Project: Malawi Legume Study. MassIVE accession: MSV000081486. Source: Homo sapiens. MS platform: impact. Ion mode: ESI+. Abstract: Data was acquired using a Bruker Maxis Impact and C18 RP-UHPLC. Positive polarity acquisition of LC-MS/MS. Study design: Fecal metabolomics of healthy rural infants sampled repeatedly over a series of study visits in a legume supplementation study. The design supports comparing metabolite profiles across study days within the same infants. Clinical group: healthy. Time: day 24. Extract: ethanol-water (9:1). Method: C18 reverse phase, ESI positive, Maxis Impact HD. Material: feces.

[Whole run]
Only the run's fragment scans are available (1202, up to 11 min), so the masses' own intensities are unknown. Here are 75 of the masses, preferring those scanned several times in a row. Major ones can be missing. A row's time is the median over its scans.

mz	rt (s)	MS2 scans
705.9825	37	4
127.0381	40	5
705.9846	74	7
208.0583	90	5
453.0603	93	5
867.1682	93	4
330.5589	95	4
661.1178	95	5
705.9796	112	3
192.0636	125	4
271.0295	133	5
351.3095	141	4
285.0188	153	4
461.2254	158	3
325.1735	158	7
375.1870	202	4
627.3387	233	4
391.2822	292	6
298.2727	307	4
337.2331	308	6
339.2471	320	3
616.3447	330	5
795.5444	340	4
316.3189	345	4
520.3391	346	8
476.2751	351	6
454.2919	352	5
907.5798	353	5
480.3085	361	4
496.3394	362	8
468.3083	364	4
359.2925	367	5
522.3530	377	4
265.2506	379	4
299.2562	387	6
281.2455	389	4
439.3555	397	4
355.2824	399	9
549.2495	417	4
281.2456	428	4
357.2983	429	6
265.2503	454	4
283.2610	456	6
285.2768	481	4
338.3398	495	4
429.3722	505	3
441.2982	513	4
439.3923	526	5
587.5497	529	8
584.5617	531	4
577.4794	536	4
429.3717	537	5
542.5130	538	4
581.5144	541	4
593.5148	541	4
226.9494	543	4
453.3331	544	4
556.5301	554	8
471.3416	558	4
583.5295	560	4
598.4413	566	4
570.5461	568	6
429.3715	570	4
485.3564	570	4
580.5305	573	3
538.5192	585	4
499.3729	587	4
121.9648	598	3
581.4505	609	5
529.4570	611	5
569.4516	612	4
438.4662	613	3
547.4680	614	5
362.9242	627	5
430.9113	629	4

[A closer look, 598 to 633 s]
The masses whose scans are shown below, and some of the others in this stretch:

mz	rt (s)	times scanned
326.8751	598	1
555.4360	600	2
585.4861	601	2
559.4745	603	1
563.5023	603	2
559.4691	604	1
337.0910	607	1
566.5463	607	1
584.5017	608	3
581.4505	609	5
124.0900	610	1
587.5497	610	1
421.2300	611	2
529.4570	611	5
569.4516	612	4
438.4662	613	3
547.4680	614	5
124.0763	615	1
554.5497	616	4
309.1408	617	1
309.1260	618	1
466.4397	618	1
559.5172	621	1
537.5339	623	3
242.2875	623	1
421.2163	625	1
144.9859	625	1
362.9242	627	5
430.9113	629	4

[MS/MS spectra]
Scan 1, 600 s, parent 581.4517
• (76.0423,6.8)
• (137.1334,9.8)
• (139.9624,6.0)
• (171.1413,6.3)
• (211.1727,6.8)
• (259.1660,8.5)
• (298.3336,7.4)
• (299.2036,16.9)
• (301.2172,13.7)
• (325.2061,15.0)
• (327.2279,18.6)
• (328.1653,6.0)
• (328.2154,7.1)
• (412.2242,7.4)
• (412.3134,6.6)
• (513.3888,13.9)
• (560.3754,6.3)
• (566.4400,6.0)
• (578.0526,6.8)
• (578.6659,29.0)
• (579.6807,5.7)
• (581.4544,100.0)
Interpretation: Best ion formula, uncertain: C36H62NaO4+. A better scan would help confirm this.

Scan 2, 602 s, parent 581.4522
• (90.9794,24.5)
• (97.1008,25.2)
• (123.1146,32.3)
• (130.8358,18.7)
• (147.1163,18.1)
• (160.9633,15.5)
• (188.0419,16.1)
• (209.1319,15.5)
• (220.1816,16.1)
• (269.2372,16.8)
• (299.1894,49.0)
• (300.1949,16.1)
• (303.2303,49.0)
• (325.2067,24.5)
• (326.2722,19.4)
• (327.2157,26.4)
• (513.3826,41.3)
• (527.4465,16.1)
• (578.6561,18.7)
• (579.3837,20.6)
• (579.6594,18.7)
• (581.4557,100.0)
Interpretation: Best ion formula, uncertain: C36H62NaO4+. A better scan would help confirm this.

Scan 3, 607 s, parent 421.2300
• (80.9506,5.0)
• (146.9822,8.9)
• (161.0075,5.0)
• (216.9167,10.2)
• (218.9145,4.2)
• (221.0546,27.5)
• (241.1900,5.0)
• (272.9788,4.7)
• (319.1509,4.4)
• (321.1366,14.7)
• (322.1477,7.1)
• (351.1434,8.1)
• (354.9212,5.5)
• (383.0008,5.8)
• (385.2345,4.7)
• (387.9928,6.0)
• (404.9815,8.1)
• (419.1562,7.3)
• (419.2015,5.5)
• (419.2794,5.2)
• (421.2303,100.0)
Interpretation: Tentatively Tri(butoxyethyl)phosphate, CCCCOCCOP(=O)(OCCOCCCC)OCCOCCCC or a related isomer (C18H39O7P, [M+Na]+).

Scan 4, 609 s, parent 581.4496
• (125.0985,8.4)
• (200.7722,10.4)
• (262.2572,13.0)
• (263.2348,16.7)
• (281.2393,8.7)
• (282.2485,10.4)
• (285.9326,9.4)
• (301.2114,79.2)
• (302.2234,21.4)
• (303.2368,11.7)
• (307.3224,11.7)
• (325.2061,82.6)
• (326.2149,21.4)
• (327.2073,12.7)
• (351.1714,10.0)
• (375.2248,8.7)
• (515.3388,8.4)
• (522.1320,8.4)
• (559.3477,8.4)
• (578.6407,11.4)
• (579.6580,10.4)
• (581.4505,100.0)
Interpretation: Best ion formula, uncertain: C36H62NaO4+. A better scan would help confirm this.

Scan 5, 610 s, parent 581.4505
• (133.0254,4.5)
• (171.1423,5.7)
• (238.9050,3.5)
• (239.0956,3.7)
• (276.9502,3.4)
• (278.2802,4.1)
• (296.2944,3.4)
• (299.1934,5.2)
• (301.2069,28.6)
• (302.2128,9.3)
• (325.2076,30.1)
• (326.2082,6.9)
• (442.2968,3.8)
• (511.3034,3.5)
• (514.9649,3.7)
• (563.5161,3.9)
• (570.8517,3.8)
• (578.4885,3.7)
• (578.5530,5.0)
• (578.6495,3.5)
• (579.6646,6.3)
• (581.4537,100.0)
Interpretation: Best ion formula, uncertain: C36H62NaO4+. A better scan would help confirm this.

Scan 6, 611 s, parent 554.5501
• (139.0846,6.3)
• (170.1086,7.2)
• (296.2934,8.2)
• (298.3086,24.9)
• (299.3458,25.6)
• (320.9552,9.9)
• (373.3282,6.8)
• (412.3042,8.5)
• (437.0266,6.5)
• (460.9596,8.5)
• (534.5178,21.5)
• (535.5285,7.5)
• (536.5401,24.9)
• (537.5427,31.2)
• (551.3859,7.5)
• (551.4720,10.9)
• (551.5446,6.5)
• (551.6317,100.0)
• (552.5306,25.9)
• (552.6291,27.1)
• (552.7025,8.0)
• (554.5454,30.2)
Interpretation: Best ion formula, uncertain: C35H72NO3+. A better scan would help confirm this. Much of the strong signal is not assigned to this ion.

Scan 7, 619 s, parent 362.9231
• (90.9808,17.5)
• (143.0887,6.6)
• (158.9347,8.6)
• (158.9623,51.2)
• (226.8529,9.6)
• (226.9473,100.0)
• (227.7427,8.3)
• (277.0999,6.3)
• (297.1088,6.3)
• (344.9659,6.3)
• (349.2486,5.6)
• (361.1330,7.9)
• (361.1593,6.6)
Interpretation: Likely salt cluster ion. Confidence 0.80.

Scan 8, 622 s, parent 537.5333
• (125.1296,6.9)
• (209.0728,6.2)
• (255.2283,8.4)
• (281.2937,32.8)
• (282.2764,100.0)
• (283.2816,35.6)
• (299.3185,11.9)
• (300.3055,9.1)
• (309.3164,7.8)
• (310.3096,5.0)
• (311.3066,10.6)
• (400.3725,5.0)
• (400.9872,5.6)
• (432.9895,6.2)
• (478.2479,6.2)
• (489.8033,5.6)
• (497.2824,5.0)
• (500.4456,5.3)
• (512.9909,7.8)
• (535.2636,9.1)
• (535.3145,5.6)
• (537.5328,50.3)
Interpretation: Tentatively N-[2-(hexadecanoylamino)ethyl]hexadecanamide, CCCCCCCCCCCCCCCC(=O)NCCNC(=O)CCCCCCCCCCCCCCC or a related isomer (C34H68N2O2, [M+H]+). Confidence 0.63.
Assigned peaks:
- m/z 537.5328 C34H69N2O2+ precursor
- m/z 311.3066 C19H39N2O+
- m/z 310.3096 C20H40NO+
- m/z 309.3164 C21H41O+
- m/z 282.2764 C18H36NO+
- m/z 281.2937 C18H37N2+
- m/z 255.2283 C16H31O2+

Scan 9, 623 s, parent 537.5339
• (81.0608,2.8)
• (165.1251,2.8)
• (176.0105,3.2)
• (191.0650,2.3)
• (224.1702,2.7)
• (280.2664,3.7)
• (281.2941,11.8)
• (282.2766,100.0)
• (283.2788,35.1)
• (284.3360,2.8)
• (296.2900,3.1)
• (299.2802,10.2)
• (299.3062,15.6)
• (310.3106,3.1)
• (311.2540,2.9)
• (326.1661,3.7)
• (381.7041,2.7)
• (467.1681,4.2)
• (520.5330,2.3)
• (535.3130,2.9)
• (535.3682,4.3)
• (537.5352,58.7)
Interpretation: Tentatively N-[2-(hexadecanoylamino)ethyl]hexadecanamide, CCCCCCCCCCCCCCCC(=O)NCCNC(=O)CCCCCCCCCCCCCCC or a related isomer (C34H68N2O2, [M+H]+). Confidence 0.64. Likely class: Fatty Acyls.
Assigned peaks:
- m/z 537.5352 C34H69N2O2+ precursor
- m/z 299.3062 C18H39N2O+
- m/z 282.2766 C18H36NO+
- m/z 281.2941 C18H37N2+

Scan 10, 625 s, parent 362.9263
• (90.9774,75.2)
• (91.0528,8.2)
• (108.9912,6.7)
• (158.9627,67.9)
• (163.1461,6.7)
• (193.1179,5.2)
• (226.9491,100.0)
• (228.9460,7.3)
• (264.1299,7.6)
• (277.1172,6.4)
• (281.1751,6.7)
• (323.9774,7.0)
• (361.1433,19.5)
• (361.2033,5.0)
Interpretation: Likely salt cluster ion. Confidence 0.80.

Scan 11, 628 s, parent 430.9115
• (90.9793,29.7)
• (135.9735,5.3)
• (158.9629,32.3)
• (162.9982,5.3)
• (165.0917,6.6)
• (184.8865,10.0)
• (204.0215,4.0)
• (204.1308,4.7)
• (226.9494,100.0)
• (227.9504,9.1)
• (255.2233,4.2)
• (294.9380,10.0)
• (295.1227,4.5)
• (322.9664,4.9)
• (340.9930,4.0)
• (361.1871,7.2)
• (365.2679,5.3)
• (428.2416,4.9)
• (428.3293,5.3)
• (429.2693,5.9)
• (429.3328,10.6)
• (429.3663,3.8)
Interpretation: Likely salt cluster ion. Confidence 0.80.

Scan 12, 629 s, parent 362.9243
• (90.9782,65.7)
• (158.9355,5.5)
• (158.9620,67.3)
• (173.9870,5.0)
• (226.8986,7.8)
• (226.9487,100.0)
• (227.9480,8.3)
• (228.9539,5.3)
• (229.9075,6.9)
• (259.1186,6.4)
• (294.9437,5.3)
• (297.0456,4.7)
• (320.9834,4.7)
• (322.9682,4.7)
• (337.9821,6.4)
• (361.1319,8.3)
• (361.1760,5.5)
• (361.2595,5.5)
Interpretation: Likely salt cluster ion. Confidence 0.80.

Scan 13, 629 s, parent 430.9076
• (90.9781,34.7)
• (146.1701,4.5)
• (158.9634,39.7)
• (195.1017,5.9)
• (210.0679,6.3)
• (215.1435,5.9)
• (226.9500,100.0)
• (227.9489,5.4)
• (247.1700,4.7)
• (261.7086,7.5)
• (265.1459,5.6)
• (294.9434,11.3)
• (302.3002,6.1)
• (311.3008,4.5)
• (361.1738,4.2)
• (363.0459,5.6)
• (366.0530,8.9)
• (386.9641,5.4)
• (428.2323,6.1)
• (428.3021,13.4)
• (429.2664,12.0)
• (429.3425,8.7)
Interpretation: Likely inorganic or metal-containing ion. Confidence 0.80.

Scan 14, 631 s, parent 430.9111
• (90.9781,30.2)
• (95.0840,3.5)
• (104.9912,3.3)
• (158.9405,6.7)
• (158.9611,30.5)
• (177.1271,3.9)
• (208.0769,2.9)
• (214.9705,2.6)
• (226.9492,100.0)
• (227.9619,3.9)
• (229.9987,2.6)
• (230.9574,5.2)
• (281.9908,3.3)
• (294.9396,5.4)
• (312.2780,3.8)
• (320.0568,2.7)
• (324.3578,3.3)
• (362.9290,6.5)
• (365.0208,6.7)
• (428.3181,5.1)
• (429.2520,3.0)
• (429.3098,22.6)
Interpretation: Likely salt cluster ion. Confidence 0.80.

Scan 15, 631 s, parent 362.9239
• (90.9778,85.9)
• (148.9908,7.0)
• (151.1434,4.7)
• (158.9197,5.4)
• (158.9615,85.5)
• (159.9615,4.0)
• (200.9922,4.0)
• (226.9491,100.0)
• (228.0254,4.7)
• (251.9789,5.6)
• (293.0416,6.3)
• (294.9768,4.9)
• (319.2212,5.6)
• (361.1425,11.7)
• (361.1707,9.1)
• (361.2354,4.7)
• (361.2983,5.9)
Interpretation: Likely salt cluster ion. Confidence 0.80.

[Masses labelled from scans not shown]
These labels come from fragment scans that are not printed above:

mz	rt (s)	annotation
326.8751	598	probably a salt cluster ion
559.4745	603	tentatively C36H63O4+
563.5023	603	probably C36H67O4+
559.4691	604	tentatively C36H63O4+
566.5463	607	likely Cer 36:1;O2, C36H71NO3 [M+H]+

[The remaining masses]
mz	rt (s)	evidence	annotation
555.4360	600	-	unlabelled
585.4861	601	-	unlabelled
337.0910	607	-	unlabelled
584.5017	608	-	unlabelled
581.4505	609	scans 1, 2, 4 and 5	tentatively C36H62NaO4+
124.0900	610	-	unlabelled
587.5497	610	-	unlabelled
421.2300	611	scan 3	tentatively Tri(butoxyethyl)phosphate or an isomer, C18H39O7P [M+Na]+, usually a lab contaminant
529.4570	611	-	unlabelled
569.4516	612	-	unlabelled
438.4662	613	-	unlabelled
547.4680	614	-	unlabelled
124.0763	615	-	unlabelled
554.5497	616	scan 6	tentatively C35H72NO3+ (the spectrum may be mixed)
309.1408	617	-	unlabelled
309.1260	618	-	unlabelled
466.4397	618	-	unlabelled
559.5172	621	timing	probably [M+Na]+ of the molecule that gives 537.5339 (tentatively N-[2-(hexadecanoylamino)ethyl]hexadecanamide or an isomer), usually a lab contaminant
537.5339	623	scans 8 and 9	tentatively N-[2-(hexadecanoylamino)ethyl]hexadecanamide or an isomer, C34H68N2O2 [M+H]+, usually a lab contaminant
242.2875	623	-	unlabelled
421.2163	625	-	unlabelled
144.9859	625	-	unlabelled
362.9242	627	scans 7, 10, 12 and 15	probably a salt cluster ion
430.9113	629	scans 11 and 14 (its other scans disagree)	probably a salt cluster ion

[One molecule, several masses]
- At 623 s, 2 masses probably come from one molecule, tentatively N-[2-(hexadecanoylamino)ethyl]hexadecanamide or an isomer (C34H68N2O2), usually a lab contaminant: 537.5339 [M+H]+ and 559.5172 [M+Na]+.